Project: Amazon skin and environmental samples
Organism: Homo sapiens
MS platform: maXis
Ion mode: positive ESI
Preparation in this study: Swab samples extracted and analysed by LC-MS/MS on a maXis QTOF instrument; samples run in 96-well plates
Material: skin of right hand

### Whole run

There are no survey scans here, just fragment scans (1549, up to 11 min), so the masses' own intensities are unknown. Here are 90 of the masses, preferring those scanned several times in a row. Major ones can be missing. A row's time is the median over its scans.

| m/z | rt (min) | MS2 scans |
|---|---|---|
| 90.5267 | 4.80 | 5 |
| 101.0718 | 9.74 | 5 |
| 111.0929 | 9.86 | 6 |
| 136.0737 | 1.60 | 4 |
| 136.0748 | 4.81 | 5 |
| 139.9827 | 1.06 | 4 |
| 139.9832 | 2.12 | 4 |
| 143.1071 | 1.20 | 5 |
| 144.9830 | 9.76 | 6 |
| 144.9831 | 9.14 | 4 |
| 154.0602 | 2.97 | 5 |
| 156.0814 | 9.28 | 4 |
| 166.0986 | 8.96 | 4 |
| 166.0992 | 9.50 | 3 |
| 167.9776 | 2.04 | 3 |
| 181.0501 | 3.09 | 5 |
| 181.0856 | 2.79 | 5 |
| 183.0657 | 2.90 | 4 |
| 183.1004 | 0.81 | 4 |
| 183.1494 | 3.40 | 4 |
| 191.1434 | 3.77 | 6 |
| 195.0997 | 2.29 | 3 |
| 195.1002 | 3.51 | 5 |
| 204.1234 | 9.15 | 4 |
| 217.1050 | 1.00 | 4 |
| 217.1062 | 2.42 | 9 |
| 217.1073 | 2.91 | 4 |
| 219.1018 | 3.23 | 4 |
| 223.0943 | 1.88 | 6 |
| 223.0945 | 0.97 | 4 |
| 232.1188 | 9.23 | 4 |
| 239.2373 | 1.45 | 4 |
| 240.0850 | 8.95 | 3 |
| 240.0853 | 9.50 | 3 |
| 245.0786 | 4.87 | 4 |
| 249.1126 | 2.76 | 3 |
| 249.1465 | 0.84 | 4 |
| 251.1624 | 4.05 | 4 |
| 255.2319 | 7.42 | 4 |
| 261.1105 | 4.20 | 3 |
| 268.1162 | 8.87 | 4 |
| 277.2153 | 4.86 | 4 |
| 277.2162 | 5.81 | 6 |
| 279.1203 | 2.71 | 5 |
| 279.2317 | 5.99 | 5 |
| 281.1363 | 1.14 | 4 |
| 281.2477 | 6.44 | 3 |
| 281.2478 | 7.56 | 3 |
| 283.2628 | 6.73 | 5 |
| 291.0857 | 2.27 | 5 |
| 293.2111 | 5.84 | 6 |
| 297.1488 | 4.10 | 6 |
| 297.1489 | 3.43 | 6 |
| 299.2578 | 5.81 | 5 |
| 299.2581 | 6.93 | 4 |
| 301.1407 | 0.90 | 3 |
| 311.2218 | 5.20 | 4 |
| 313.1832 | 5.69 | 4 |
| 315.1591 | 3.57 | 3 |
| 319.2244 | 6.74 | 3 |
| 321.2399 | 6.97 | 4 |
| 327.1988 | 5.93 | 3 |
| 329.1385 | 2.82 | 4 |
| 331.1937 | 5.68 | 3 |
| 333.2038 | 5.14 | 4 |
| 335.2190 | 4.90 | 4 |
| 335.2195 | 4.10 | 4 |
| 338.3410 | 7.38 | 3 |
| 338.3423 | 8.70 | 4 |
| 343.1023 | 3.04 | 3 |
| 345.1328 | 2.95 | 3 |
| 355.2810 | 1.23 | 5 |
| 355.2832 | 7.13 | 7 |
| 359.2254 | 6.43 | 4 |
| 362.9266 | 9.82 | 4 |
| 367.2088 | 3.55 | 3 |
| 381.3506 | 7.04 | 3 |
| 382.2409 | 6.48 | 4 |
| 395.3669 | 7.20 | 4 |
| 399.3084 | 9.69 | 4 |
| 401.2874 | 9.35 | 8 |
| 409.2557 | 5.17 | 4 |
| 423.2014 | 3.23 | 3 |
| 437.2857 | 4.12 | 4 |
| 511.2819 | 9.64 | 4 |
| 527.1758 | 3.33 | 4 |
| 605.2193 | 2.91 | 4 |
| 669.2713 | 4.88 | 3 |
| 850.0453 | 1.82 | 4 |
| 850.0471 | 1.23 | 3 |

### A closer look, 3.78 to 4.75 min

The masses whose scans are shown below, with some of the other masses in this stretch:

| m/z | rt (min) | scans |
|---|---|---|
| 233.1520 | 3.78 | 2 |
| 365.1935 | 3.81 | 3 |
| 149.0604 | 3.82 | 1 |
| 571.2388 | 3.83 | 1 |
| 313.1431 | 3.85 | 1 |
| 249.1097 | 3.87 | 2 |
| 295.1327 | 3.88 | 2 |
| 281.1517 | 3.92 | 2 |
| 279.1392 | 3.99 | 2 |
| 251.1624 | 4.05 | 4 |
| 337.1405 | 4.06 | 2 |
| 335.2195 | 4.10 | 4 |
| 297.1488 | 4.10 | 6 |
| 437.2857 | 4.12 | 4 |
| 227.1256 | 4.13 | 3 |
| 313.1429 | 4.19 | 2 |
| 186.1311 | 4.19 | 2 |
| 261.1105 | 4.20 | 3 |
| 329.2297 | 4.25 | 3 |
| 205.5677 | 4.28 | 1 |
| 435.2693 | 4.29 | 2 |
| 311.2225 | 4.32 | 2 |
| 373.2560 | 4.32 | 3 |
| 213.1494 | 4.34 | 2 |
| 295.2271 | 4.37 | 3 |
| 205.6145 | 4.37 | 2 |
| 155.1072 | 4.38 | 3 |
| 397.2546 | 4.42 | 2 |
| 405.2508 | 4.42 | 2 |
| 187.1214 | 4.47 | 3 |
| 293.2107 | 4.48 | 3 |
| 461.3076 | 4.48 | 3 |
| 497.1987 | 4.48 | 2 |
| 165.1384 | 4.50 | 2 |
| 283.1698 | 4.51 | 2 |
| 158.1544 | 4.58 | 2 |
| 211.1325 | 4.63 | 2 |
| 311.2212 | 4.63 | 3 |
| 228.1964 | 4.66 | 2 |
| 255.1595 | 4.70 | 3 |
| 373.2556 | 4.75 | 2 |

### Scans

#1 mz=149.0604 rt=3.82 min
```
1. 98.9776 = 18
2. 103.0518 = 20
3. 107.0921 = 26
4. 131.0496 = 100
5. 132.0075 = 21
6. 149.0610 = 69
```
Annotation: C9H9O2+; most likely C9H8O2 as [M+H]+. No structure assigned.
Possible structures for C9H8O2 [M+H]+ (probability):
  Cinnamic acid, O=C(O)C=Cc1ccccc1 0.32
  none of these 0.68
Annotated peaks:
  149.0610 C9H9O2+ (precursor)
  131.0496 C9H7O+ loss of H2O

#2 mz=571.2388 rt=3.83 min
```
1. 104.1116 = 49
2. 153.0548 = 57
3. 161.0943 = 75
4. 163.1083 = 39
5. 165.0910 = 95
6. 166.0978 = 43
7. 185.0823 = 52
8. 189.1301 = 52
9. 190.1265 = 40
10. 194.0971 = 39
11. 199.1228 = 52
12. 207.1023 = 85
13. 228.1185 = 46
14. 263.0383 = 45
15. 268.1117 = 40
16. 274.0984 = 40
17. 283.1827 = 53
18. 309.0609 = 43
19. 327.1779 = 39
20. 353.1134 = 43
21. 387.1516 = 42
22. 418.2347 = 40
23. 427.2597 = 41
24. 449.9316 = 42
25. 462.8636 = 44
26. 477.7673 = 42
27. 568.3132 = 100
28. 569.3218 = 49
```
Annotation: Ion formula probably C27H39O13+. A better scan would help confirm this. Much of the strong signal is not assigned to this ion.

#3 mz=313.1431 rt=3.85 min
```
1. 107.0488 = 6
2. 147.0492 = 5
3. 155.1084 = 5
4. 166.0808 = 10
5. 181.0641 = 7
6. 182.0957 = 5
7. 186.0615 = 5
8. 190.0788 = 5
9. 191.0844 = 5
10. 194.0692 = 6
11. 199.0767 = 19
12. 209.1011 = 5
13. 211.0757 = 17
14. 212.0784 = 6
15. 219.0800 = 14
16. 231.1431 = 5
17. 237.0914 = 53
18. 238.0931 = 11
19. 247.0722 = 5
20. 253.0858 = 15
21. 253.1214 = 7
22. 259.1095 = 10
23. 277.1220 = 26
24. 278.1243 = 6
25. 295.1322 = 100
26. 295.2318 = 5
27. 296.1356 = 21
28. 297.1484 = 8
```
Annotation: C19H21O4+; most likely C19H20O4 as [M+H]+. No structure assigned.
Possible structures for C19H20O4 [M+H]+ (probability):
  O=C1CCc2ccc(O)c(c2)-c2cc(ccc2O)CCC(O)C1 0.37
  none of these 0.63
Annotated peaks:
  295.1322 C19H19O3+ loss of H2O
  277.1220 C19H17O2+ loss of 2 H2O
  253.1214 C17H17O2+ loss of C2H4O2
  253.0858 C16H13O3+ loss of C3H8O
  237.0914 C16H13O2+ loss of C3H8O2
  219.0800 C16H11O+
  211.0757 C14H11O2+
  191.0844 C15H11+
  181.0641 C13H9O+
  107.0488 C7H7O+

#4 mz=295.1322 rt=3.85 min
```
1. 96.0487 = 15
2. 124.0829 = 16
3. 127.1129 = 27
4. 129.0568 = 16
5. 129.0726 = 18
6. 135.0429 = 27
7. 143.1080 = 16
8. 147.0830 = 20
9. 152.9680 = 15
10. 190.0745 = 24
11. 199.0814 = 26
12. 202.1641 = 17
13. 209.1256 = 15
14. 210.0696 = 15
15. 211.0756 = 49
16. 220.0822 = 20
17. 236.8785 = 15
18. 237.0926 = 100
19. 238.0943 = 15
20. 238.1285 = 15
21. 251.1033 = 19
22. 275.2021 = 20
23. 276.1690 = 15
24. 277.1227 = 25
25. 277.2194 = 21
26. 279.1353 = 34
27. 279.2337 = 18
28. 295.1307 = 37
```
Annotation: Ion formula probably C19H19O3+. A better scan would help confirm this. Much of the strong signal is not assigned to this ion.

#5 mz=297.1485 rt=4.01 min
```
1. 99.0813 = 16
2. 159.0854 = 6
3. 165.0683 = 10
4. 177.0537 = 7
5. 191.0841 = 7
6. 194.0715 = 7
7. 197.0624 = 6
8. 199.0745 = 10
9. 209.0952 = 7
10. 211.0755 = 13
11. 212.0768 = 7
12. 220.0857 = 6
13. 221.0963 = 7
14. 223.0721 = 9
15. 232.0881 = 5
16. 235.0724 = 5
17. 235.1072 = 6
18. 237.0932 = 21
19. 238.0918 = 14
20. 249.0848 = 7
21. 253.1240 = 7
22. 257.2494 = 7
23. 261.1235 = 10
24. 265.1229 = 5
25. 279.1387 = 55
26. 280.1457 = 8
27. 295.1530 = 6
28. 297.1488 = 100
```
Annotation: Composition C19H21O3+; not identified further.
Annotated peaks:
  297.1488 C19H21O3+ (precursor)
  280.1457 C19H20O2+•
  279.1387 C19H19O2+ loss of H2O
  265.1229 C18H17O2+ loss of CH4O
  253.1240 C17H17O2+ loss of C2H4O
  221.0963 C16H13O+ loss of C3H8O2
  211.0755 C14H11O2+ loss of C5H10O
  209.0952 C15H13O+ loss of C4H8O2
  199.0745 C13H11O2+ loss of C6H10O
  194.0715 C14H10O+•
  177.0537 C10H9O3+
  99.0813 C6H11O+

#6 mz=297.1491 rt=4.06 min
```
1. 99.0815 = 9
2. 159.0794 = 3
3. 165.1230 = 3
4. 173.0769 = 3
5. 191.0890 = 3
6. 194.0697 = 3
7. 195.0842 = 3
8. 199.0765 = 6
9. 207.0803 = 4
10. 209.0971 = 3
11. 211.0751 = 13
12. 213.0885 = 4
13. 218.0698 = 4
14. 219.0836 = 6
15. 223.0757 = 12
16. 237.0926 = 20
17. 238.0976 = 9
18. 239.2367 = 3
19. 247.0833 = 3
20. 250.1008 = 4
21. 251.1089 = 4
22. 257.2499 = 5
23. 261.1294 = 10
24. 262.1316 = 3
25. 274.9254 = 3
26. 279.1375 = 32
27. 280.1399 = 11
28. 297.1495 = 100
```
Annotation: C19H21O3+; most likely C19H20O3 as [M+H]+. No structure assigned.
Annotated peaks:
  297.1495 C19H21O3+ (precursor)
  279.1375 C19H19O2+ loss of H2O
  237.0926 C16H13O2+ loss of C3H8O
  223.0757 C15H11O2+ loss of C4H10O
  211.0751 C14H11O2+ loss of C5H10O
  209.0971 C15H13O+ loss of C4H8O2
  207.0803 C15H11O+ loss of C4H10O2
  199.0765 C13H11O2+ loss of C6H10O
  159.0794 C11H11O+
  99.0815 C6H11O+

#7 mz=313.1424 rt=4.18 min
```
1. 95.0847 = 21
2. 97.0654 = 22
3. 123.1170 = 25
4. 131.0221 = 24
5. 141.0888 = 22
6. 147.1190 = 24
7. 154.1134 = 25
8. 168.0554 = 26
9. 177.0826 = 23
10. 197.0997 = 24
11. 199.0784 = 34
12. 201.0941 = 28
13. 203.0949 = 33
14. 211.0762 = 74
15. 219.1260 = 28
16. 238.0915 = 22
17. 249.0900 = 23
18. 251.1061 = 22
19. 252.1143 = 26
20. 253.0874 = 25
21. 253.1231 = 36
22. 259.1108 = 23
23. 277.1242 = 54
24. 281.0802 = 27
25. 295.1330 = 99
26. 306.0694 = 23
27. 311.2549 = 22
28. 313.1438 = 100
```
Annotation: Composition C19H21O4+; not identified further. A better scan would help confirm this.

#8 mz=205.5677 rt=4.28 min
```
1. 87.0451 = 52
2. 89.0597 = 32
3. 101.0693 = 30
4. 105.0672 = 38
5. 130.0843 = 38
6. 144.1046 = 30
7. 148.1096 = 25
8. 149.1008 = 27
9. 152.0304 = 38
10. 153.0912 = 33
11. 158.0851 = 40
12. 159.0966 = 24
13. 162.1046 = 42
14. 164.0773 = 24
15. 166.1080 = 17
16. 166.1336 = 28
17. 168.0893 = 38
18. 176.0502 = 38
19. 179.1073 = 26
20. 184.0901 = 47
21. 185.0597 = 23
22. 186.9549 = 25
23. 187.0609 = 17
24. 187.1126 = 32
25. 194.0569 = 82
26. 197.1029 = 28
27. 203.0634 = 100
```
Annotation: No confident formula. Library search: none.

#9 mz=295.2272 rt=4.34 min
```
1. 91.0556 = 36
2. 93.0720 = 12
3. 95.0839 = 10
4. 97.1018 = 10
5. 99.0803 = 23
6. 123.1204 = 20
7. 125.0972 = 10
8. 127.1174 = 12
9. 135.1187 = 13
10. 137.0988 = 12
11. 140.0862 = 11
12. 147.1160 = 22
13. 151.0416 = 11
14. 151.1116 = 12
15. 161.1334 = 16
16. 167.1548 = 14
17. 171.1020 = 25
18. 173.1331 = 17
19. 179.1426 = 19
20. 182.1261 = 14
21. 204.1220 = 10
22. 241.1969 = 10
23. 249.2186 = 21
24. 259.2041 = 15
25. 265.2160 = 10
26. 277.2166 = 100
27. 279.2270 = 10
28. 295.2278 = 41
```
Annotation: Composition C18H31O3+; not identified further.
Annotated peaks:
  295.2278 C18H31O3+ (precursor)
  277.2166 C18H29O2+ loss of H2O
  265.2160 C17H29O2+ loss of CH2O
  259.2041 C18H27O+ loss of 2 H2O
  179.1426 C12H19O+
  171.1020 C9H15O3+
  161.1334 C12H17+
  151.1116 C10H15O+
  147.1160 C11H15+
  99.0803 C6H11O+
  97.1018 C7H13+

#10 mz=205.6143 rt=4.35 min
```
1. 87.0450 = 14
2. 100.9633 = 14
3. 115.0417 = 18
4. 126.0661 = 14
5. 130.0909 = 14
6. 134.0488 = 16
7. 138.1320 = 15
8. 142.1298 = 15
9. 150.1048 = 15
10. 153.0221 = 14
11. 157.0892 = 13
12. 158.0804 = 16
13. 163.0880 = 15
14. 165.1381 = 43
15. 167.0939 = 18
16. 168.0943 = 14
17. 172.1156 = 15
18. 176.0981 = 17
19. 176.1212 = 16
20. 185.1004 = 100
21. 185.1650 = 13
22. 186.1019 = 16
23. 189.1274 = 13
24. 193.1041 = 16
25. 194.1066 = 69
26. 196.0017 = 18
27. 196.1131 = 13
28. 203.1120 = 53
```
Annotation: No confident formula. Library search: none.

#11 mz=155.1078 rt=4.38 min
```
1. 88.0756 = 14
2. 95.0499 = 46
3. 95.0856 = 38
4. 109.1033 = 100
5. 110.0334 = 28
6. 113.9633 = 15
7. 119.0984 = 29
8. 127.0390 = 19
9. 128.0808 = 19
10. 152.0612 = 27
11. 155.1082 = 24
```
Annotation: Ion formula probably C9H15O2+.

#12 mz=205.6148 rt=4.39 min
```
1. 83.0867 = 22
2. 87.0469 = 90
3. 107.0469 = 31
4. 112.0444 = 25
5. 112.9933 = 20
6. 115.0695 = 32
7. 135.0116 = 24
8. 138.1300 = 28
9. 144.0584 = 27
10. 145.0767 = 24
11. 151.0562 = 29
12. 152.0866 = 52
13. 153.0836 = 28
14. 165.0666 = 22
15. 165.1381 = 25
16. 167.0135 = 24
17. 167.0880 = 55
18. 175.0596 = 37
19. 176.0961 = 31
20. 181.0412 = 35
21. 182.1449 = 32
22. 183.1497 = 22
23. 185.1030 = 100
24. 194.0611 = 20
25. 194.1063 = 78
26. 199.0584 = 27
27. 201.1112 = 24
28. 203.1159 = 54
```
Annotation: No confident formula. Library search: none.

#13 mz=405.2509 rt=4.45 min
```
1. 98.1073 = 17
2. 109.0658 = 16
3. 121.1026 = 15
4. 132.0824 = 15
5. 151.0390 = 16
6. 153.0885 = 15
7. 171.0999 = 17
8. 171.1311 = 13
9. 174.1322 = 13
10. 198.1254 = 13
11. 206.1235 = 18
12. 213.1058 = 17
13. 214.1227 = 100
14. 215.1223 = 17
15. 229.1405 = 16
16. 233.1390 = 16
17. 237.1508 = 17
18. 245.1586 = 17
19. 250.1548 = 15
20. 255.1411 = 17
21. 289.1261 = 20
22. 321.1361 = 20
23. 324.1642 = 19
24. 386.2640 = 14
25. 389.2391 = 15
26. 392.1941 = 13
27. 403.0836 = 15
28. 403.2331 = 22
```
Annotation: Ion formula probably C20H37O8+. A better scan would help confirm this. Much of the strong signal is not assigned to this ion.

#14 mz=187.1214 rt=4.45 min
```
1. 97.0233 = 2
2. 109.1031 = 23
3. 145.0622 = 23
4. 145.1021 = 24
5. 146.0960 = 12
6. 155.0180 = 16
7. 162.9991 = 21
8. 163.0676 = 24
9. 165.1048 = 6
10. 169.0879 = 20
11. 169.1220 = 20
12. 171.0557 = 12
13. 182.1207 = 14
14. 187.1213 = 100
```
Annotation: Ion formula probably C10H16N2Na+. Another ion of the same compound would help confirm this. Much of the strong signal is not assigned to this ion.

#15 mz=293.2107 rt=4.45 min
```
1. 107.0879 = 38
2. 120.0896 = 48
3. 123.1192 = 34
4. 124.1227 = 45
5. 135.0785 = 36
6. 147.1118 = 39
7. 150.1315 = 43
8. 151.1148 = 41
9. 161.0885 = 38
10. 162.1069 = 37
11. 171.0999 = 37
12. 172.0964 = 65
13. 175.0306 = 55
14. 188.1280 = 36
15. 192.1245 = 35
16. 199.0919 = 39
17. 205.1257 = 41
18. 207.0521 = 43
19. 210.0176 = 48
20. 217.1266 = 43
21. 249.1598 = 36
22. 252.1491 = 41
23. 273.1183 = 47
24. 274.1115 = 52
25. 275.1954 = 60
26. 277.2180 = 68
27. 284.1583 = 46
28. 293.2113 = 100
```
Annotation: Ion formula probably C18H29O3+. Much of the strong signal is not assigned to this ion.

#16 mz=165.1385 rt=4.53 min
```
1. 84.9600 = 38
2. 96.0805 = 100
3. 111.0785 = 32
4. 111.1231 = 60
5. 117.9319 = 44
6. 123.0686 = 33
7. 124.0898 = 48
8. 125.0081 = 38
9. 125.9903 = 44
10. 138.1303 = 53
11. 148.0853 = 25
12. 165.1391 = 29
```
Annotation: Ion formula probably C10H17N2+. A better scan would help confirm this. Much of the strong signal is not assigned to this ion.

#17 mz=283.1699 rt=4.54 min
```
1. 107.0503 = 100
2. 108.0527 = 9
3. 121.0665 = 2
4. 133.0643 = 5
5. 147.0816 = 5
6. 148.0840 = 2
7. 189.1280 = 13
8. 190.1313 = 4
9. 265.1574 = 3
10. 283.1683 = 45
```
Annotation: Composition C19H23O2+; not identified further. A better scan would help confirm this.

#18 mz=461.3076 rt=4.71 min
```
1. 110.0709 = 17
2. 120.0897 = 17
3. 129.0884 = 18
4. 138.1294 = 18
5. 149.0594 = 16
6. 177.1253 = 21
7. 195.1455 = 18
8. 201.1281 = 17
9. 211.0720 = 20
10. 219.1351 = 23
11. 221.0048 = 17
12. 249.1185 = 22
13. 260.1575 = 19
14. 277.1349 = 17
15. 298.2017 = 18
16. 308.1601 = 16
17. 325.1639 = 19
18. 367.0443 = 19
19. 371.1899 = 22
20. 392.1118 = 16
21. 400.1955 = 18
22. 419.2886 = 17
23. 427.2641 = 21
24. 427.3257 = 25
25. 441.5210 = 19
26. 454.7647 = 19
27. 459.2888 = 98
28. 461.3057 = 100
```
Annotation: Small ions: 110.0709 C5H8N3+. Commonly read as 110.0709 (histidine immonium), though other structures fit. No confident formula. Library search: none.

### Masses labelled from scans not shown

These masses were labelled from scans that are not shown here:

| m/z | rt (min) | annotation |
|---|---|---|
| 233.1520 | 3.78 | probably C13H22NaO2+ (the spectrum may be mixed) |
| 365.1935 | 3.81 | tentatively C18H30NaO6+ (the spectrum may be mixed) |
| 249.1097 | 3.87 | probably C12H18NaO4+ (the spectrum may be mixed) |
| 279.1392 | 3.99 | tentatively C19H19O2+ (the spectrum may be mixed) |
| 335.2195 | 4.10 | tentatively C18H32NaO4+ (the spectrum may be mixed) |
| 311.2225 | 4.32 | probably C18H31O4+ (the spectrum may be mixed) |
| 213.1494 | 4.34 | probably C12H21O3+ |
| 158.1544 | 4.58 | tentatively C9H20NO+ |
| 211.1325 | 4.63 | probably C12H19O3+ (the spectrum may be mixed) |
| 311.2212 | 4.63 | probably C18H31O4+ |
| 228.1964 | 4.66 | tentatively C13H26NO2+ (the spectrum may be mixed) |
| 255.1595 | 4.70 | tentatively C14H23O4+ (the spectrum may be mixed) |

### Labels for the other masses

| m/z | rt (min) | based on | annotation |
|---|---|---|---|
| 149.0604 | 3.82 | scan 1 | probably C9H8O2 [M+H]+ |
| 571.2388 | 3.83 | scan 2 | tentatively C27H39O13+ (the spectrum may be mixed) |
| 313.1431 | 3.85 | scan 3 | probably C19H20O4 [M+H]+ |
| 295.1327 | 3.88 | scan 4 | tentatively C19H19O3+ (the spectrum may be mixed) |
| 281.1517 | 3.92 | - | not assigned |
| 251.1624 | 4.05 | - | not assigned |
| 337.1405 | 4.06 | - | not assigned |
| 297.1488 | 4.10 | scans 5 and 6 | probably C19H20O3 [M+H]+ |
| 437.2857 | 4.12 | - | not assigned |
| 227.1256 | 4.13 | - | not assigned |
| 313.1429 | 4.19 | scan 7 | probably C19H21O4+ |
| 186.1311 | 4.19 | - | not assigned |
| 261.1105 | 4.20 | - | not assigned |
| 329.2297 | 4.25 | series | probably a PEG-type polymer or detergent, one of a series with steps of C2H4O |
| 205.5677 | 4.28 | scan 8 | not assigned |
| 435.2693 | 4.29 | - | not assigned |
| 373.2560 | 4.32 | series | probably a PEG-type polymer or detergent, one of a series with steps of C2H4O |
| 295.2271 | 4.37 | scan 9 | C18H31O3+ |
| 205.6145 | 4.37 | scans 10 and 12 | not assigned |
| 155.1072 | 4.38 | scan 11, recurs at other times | tentatively C9H15O2+ (perhaps background, or a peak's tail) |
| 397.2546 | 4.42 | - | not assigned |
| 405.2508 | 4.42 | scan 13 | tentatively C20H37O8+ (the spectrum may be mixed) |
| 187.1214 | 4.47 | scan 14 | tentatively C10H16N2Na+ (the spectrum may be mixed) |
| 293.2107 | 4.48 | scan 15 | tentatively C18H29O3+ (the spectrum may be mixed) |
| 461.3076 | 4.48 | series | probably a PEG-type polymer or detergent, one of a series with steps of C2H4O |
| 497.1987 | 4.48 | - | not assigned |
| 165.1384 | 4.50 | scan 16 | tentatively C10H17N2+ (the spectrum may be mixed) |
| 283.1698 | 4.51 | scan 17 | probably C19H23O2+ |
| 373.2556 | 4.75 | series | probably a PEG-type polymer or detergent, one of a series with steps of C2H4O |